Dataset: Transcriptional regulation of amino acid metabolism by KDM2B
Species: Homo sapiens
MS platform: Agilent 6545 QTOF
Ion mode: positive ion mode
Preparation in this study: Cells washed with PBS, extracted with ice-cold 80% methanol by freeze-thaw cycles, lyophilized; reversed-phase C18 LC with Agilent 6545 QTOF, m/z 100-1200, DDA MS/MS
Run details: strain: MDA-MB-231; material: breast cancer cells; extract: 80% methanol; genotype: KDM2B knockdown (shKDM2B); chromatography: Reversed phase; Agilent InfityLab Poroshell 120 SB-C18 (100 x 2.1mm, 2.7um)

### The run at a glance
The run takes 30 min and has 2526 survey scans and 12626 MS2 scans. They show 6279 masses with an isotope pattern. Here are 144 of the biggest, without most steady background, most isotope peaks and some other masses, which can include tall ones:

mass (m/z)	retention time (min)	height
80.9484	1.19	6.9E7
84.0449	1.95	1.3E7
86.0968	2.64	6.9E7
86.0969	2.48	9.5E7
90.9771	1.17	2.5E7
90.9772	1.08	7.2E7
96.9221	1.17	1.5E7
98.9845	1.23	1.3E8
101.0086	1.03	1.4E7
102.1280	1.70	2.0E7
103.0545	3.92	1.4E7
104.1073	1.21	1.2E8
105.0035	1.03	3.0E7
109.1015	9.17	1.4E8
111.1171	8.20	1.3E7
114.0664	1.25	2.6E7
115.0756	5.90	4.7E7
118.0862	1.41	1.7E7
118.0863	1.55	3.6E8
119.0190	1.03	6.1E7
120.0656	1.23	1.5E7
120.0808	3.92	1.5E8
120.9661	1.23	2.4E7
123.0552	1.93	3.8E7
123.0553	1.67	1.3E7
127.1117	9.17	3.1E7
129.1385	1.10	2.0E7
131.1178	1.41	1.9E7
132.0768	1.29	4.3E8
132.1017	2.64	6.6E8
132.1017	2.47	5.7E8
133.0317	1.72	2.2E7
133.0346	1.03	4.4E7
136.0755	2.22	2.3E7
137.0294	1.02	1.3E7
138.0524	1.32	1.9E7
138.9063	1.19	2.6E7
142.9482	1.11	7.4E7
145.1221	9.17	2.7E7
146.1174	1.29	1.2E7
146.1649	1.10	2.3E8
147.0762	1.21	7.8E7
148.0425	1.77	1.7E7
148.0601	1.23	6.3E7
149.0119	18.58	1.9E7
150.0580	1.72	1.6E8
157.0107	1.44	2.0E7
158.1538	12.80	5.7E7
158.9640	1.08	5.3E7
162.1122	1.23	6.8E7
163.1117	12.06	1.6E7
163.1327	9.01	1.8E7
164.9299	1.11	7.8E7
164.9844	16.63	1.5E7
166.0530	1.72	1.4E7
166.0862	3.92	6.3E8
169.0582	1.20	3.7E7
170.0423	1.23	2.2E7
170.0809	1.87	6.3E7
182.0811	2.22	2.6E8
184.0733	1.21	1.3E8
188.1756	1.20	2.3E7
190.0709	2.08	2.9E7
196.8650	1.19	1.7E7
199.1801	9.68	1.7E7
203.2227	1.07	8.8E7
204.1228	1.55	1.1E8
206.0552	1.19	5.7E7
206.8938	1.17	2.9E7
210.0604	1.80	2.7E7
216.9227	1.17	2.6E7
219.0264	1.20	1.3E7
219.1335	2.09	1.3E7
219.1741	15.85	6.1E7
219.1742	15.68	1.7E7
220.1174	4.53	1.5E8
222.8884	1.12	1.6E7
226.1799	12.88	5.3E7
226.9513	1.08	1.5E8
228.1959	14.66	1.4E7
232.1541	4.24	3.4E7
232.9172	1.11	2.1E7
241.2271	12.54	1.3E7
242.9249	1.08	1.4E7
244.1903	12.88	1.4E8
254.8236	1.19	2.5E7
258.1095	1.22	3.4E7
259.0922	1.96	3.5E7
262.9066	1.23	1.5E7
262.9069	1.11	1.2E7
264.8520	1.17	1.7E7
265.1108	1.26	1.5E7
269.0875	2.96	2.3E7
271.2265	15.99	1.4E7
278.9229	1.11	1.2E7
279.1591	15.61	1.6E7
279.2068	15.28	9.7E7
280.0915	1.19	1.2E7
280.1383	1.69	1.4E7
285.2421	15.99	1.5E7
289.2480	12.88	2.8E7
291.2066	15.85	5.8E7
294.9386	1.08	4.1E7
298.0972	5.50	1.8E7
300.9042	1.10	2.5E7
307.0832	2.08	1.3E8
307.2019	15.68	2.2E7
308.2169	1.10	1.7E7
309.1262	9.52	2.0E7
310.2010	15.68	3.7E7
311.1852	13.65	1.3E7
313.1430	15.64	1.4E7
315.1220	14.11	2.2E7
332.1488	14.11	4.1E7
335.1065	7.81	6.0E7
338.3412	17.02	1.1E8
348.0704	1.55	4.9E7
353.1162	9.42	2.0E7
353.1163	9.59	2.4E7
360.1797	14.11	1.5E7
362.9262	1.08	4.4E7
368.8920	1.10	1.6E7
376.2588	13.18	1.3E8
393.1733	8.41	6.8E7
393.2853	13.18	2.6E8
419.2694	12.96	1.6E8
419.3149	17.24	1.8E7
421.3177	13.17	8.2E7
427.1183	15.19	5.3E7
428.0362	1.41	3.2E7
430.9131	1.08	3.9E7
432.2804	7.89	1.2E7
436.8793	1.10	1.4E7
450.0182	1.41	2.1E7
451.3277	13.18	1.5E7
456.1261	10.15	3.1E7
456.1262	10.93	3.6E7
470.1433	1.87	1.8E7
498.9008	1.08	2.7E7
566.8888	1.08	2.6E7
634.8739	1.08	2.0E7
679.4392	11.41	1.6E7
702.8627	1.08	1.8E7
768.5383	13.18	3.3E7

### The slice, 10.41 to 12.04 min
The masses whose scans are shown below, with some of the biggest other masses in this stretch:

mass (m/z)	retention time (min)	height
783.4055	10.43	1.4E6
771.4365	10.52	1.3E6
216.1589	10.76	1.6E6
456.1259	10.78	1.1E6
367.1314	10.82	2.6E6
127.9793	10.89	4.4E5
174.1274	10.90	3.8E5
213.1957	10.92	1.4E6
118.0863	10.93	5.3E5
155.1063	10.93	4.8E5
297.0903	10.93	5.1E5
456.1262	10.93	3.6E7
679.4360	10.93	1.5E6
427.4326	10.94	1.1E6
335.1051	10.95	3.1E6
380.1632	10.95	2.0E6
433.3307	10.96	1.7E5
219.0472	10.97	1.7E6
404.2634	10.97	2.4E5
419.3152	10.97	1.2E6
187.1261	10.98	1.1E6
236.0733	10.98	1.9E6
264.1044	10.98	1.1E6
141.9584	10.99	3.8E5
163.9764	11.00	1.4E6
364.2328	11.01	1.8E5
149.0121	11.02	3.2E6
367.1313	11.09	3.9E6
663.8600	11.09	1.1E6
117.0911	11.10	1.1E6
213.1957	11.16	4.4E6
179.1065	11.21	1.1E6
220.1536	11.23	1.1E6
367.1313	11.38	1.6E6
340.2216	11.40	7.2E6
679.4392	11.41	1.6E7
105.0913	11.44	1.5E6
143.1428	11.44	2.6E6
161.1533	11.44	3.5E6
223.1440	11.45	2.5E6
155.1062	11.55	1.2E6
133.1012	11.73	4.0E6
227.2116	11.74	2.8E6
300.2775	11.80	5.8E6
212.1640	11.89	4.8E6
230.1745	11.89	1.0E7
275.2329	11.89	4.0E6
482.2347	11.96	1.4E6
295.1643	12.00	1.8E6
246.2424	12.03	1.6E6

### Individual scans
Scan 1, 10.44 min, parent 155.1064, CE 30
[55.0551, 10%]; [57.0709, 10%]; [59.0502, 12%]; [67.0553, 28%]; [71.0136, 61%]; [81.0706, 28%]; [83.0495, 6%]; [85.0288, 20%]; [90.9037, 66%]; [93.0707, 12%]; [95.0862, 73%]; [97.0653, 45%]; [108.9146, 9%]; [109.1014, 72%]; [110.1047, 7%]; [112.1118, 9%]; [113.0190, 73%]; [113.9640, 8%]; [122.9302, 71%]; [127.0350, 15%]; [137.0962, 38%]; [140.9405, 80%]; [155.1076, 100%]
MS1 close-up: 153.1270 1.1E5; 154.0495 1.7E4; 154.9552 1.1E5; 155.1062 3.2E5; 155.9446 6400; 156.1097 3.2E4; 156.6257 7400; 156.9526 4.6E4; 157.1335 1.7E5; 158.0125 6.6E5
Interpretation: Likely formula C9H14O2 ([M+H]+, ion C9H15O2+). (p = 0.87).
Annotated peaks:
  55.0551 = C4H7+
  57.0709 = C4H9+
  59.0502 = C3H7O+
  67.0553 = C5H7+
  71.0136 = C3H3O2+
  81.0706 = C6H9+
  83.0495 = C5H7O+
  85.0288 = C4H5O2+
  93.0707 = C7H9+
  95.0862 = C7H11+
  97.0653 = C6H9O+
  109.1014 = C8H13+
  137.0962 = C9H13O+
  155.1076 = C9H15O2+ (precursor)

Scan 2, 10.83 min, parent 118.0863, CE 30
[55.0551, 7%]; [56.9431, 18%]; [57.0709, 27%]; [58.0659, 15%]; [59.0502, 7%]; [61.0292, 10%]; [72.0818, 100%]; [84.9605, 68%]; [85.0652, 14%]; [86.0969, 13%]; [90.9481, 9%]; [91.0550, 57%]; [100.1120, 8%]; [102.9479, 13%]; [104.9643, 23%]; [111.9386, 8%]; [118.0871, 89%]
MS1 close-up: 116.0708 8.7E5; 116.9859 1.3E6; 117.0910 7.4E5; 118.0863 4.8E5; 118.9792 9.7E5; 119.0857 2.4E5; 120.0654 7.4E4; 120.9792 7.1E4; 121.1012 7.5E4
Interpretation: Ion formula C5H12NO2+; adduct and structure open.

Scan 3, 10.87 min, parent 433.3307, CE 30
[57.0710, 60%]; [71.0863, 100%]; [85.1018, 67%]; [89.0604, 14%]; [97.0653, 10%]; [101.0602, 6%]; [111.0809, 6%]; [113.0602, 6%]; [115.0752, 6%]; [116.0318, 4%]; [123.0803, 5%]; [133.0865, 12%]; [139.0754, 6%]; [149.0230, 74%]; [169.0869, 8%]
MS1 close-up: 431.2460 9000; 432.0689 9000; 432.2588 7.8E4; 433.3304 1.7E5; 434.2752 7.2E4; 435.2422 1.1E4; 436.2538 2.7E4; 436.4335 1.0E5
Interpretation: Likely formula C27H44O4 ([M+H]+, ion C27H45O4+). (p = 0.90). Class: Benzene and substituted derivatives.
Annotated peaks:
  57.0710 = C4H9+
  71.0863 = C5H11+
  85.1018 = C6H13+
  97.0653 = C6H9O+
  101.0602 = C5H9O2+
  111.0809 = C7H11O+
  113.0602 = C6H9O2+
  115.0752 = C6H11O2+
  123.0803 = C8H11O+
  139.0754 = C8H11O2+
  149.0230 = C8H5O3+
  169.0869 = C9H13O3+
Possible structures for C27H44O4 [M+H]+ (probability):
  CC(C)CCCCCCCOC(=O)c1ccccc1C(=O)OCCCCCCC(C)C (14%)
  2-O-decyl 1-O-nonyl benzene-1,2-dicarboxylate, CCCCCCCCCCOC(=O)c1ccccc1C(=O)OCCCCCCCCC (9%)
  not listed (77%)

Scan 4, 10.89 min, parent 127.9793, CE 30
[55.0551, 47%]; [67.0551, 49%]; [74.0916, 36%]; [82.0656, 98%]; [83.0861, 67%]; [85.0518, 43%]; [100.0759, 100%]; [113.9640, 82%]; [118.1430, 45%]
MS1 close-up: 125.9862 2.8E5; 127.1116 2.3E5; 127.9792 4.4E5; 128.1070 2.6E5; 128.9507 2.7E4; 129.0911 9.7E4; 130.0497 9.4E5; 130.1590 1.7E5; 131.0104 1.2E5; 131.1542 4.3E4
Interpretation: Likely iron adduct ion: FeC3H6NO+. This scan alone may not settle the call. (p = 0.92)

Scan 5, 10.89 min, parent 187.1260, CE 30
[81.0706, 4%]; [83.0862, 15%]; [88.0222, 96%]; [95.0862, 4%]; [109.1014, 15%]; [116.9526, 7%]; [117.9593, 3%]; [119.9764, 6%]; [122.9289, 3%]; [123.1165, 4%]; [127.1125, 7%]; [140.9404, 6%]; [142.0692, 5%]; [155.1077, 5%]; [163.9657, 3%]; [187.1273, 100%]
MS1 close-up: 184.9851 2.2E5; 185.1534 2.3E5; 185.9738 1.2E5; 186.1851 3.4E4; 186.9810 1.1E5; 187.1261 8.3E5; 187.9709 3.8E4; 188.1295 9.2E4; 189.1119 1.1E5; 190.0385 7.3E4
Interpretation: [M+H]+ of C9H18N2S; best candidate, uncertain: 3-cyclohexyl-1,1-dimethylthiourea, CN(C)C(=S)NC1CCCCC1. (p = 0.60).
Annotated peaks:
  81.0706 = C6H9+
  83.0862 = C6H11+
  88.0222 = C3H6NS+
  109.1014 = C8H13+
  123.1165 = C9H15+
  142.0692 = C7H12NS+
  187.1273 = C9H19N2S+ (precursor)
Possible structures for C9H18N2S [M+H]+ (probability):
  3-cyclohexyl-1,1-dimethylthiourea, CN(C)C(=S)NC1CCCCC1 (60%)
  not listed (40%)

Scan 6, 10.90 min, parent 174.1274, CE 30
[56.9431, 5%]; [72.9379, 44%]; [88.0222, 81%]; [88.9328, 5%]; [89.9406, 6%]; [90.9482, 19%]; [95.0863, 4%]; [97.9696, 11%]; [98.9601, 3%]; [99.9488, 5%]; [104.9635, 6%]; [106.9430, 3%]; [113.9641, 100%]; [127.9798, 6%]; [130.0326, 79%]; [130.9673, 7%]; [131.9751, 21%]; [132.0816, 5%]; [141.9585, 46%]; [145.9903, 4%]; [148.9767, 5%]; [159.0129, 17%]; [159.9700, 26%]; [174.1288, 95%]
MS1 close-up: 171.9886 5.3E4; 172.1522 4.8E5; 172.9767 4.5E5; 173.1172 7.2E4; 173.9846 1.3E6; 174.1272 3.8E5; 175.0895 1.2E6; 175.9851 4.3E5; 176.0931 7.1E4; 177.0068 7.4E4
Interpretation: Ion formula C12H16N+; adduct and structure open. Another ion of the same compound would help confirm this. Some main peaks are unassigned, so the spectrum may be mixed. The spectrum may be mixed.

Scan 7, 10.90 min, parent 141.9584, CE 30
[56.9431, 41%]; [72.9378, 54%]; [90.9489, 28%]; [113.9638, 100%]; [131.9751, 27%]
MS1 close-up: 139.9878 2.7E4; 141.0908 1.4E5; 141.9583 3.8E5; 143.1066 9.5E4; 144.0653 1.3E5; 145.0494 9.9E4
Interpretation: Reads as inorganic or metal-containing ion. (p = 0.80)

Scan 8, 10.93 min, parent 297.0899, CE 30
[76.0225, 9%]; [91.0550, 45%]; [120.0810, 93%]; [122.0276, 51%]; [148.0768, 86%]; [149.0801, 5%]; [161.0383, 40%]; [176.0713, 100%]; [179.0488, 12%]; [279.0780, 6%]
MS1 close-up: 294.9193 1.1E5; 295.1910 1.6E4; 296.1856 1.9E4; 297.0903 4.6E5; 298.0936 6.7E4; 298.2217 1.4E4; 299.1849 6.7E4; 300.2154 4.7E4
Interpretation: Likely formula C13H16N2O4S ([M+H]+, ion C13H17N2O4S+). (p = 1.00). Class: Carboxylic acids and derivatives.
Annotated peaks:
  76.0225 = C2H6NS+
  91.0550 = C7H7+
  120.0810 = C8H10N+
  122.0276 = C3H8NO2S+
  148.0768 = C9H10NO+
  176.0713 = C10H10NO2+
  179.0488 = C5H11N2O3S+
Possible structures for C13H16N2O4S [M+H]+ (probability):
  O=C(Cc1ccccc1)NCC(=O)NC(CS)C(=O)O (in silico) (22%)
  not listed (78%)

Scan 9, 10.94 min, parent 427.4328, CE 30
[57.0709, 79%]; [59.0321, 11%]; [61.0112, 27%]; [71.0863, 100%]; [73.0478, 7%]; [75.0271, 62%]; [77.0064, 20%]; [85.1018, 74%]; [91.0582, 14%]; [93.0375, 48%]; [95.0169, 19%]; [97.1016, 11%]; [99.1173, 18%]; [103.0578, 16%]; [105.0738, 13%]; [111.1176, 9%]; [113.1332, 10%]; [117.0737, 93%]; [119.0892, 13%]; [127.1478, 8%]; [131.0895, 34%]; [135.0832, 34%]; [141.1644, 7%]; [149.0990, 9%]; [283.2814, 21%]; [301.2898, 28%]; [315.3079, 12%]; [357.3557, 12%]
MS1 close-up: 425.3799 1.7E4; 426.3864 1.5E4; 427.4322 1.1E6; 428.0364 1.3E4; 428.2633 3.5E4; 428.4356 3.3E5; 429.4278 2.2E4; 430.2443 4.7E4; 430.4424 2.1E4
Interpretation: Low-mass fragments fit 141.1644 C10H21+, 113.1332 C8H17+, 111.1176 C8H15+, 99.1173 C7H15+, 97.1016 C7H13+, 85.1018 C6H13+, 71.0863 C5H11+.

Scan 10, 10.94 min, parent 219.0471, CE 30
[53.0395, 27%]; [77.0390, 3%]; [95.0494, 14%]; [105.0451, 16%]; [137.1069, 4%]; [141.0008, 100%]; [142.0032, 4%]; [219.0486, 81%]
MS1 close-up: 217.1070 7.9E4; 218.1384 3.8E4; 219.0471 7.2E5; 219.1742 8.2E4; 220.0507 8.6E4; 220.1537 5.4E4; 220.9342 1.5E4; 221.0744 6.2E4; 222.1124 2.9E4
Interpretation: [M+H]+ of C12H10O2S, probably Diphenylsulfone, O=S(=O)(c1ccccc1)c1ccccc1. (p = 0.89). Class: Benzene and substituted derivatives.
Annotated peaks:
  53.0395 = C4H5+
  95.0494 = C6H7O+
  141.0008 = C6H5O2S+
  219.0486 = C12H11O2S+ (precursor)
Possible structures for C12H10O2S [M+H]+ (probability):
  Diphenylsulfone, O=S(=O)(c1ccccc1)c1ccccc1 (89%)
  not listed (11%)

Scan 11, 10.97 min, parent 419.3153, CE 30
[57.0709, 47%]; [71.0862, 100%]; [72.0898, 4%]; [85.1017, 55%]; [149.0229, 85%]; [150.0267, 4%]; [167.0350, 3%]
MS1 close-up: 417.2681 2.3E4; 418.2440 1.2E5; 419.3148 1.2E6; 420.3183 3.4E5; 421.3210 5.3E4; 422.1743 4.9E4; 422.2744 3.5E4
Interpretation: Low-mass fragments fit 85.1017 C6H13+, 71.0862 C5H11+.

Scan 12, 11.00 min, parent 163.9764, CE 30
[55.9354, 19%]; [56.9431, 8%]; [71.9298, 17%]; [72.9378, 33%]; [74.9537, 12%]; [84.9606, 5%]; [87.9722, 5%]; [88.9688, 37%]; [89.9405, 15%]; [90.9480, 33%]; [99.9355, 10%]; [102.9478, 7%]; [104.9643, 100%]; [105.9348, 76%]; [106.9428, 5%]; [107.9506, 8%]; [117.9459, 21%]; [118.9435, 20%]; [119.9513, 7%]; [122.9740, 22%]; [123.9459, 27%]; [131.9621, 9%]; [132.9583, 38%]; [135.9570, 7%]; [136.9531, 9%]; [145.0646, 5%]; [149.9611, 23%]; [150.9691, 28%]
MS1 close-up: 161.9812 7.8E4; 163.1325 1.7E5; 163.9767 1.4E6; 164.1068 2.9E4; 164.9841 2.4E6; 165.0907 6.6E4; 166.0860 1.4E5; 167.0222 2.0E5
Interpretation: Reads as inorganic or metal-containing ion. (p = 0.80)

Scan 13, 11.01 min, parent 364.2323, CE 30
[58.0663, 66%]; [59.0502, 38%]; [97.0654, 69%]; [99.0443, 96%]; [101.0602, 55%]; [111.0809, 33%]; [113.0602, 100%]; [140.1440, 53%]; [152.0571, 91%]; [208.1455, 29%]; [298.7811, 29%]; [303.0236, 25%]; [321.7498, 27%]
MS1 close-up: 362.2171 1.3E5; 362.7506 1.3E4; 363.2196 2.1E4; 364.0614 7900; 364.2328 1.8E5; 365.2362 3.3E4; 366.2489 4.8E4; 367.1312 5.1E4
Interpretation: Ion formula probably C17H34NO7+. Another ion of the same compound would help confirm this. (p = 0.76).
Annotated peaks:
  58.0663 = C3H8N+
  59.0502 = C3H7O+
  97.0654 = C6H9O+
  99.0443 = C5H7O2+
  101.0602 = C5H9O2+
  111.0809 = C7H11O+
  113.0602 = C6H9O2+
  140.1440 = C9H18N+

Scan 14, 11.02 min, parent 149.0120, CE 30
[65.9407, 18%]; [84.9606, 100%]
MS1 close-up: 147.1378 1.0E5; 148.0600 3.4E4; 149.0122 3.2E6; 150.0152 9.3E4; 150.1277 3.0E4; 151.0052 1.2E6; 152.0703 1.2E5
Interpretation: Reads as inorganic or metal-containing ion. This scan alone may not settle the call. (p = 0.78)

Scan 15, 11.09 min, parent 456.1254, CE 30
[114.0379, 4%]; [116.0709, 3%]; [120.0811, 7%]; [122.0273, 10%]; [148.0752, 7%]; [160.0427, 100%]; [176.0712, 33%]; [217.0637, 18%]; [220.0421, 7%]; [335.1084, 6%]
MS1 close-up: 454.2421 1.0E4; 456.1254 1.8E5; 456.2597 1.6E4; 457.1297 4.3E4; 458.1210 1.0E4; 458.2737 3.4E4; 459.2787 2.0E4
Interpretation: [M+H]+ of C19H25N3O6S2; a weak lead is benzylpenicilloyl-cysteine, CC1(C)SC(C(NC(=O)Cc2ccccc2)C(=O)NC(CS)C(=O)O)NC1C(=O)O or something close to it. (p = 0.61). Class: Carboxylic acids and derivatives.
Annotated peaks:
  114.0379 = C5H8NS+
  120.0811 = C8H10N+
  122.0273 = C3H8NO2S+
  160.0427 = C6H10NO2S+
  176.0712 = C10H10NO2+
  335.1084 = C16H19N2O4S+

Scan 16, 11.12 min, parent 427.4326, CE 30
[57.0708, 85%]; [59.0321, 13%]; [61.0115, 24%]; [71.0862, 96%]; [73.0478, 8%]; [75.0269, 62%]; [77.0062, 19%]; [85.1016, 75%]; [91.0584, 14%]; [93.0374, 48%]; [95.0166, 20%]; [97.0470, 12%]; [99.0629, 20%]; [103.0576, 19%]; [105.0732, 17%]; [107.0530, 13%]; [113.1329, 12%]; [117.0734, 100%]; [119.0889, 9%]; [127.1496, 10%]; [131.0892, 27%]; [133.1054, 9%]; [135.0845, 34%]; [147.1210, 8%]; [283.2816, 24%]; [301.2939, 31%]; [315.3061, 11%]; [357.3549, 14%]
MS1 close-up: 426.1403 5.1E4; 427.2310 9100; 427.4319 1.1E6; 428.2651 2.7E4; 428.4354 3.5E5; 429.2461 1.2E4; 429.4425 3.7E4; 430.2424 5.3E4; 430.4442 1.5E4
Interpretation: Low-mass fragments fit 113.1329 C8H17+, 85.1016 C6H13+, 71.0862 C5H11+.

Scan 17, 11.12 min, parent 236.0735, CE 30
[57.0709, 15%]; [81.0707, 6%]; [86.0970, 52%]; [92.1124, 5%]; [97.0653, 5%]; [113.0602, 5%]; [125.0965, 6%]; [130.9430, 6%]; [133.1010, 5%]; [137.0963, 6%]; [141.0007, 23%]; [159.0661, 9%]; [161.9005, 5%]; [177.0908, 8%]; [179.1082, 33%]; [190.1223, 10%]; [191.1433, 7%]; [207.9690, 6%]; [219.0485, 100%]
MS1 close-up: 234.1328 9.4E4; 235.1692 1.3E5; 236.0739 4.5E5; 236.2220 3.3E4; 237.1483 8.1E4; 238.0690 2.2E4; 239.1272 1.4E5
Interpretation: Comes out with scan 10, and the two masses fit one molecule, C12H10O2S, as [M+H]+ there and [M+NH4]+ here. [M+NH4]+ of C12H10O2S; best candidate, uncertain: Diphenylsulfone, O=S(=O)(c1ccccc1)c1ccccc1. (p = 0.53).
Annotated peaks:
  57.0709 = C4H9+
  81.0707 = C6H9+
  97.0653 = C6H9O+
  113.0602 = C6H9O2+
  133.1010 = C10H13+
  137.0963 = C9H13O+
  141.0007 = C6H5O2S+
  177.0908 = C11H13O2+
  219.0485 = C12H11O2S+
Possible structures for C12H10O2S [M+NH4]+ (probability):
  Diphenylsulfone, O=S(=O)(c1ccccc1)c1ccccc1 (53%)
  not listed (47%)

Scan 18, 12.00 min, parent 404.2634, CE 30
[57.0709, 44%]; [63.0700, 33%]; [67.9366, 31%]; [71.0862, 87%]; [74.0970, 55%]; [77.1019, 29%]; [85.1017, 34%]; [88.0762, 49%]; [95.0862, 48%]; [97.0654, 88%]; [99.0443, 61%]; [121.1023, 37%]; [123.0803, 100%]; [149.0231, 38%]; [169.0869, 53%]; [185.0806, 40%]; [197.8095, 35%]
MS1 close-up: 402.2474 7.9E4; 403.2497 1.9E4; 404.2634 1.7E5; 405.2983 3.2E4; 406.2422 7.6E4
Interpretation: Ion formula probably C20H38NO7+. (p = 0.60).
Annotated peaks:
  57.0709 = C4H9+
  71.0862 = C5H11+
  74.0970 = C4H12N+
  85.1017 = C6H13+
  88.0762 = C4H10NO+
  95.0862 = C7H11+
  97.0654 = C6H9O+
  99.0443 = C5H7O2+
  121.1023 = C9H13+
  123.0803 = C8H11O+
  149.0231 = C8H5O3+
  169.0869 = C9H13O3+
  185.0806 = C9H13O4+
Possible structures for C20H34O7 [M+NH4]+ (probability):
  oleandolide, CC1CC2(CO2)C(=O)C(C)C(O)C(C)C(C)OC(=O)C(C)C(O)C(C)C1O (13%)
  not listed (87%)

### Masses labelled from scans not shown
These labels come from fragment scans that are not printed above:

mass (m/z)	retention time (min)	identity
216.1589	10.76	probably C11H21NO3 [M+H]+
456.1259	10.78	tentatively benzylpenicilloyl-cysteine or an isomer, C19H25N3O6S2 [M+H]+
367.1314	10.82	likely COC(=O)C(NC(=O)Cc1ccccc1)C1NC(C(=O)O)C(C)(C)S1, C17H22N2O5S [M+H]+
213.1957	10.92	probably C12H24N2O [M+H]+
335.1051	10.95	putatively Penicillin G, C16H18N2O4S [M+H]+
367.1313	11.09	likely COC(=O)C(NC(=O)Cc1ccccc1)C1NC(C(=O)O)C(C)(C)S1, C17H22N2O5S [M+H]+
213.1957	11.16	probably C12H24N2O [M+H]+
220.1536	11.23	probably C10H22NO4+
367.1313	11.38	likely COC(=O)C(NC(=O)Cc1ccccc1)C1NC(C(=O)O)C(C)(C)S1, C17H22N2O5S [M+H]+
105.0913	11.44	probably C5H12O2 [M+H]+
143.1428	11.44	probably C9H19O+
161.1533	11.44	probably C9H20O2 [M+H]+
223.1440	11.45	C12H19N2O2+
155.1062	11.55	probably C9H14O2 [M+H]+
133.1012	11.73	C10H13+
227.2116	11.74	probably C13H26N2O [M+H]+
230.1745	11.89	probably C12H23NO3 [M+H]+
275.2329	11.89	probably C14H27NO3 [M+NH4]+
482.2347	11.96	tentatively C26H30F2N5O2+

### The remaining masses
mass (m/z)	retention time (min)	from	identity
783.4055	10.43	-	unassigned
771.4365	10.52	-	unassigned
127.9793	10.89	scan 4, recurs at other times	probably an iron adduct ion (perhaps background, or a peak's tail)
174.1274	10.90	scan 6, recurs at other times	probably C12H16N+ (the spectrum may be mixed) (perhaps background, or a peak's tail)
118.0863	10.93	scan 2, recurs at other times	probably C5H12NO2+ (perhaps background, or a peak's tail)
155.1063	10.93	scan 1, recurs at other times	probably C9H14O2 [M+H]+ (perhaps background, or a peak's tail)
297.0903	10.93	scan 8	probably C13H16N2O4S [M+H]+
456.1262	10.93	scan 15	tentatively benzylpenicilloyl-cysteine or an isomer, C19H25N3O6S2 [M+H]+
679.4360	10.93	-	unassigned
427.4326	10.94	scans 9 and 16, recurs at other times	unassigned (perhaps background, or a peak's tail)
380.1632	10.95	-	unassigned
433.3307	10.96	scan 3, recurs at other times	probably C27H44O4 [M+H]+ (perhaps background, or a peak's tail)
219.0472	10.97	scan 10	likely Diphenylsulfone, C12H10O2S [M+H]+, usually a lab contaminant
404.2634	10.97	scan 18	tentatively C20H38NO7+
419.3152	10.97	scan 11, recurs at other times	unassigned (perhaps background, or a peak's tail)
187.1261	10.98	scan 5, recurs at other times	tentatively 3-cyclohexyl-1,1-dimethylthiourea, C9H18N2S [M+H]+ (perhaps background, or a peak's tail)
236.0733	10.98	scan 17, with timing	probably [M+NH4]+ of the molecule that gives 219.0472 (likely Diphenylsulfone), usually a lab contaminant
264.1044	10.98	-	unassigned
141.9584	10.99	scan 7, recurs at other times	probably an inorganic or metal-containing ion (perhaps background, or a peak's tail)
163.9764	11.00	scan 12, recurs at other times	probably an inorganic or metal-containing ion (perhaps background, or a peak's tail)
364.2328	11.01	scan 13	tentatively C17H34NO7+
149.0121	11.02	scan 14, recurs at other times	probably an inorganic or metal-containing ion (perhaps background, or a peak's tail)
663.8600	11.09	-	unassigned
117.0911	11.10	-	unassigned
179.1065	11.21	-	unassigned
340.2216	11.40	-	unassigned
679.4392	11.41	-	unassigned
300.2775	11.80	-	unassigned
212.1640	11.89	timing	probably [M+H-H2O]+ of the molecule that gives 230.1745 (C12H23NO3)
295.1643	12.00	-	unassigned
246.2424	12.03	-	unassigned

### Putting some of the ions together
- At 10.97 min, 2 masses probably come from one molecule, likely Diphenylsulfone (C12H10O2S), usually a lab contaminant: 219.0472 [M+H]+ and 236.0733 [M+NH4]+.
- At 11.89 min, 2 masses probably come from one molecule, C12H23NO3: 230.1745 [M+H]+ and 212.1640 [M+H-H2O]+.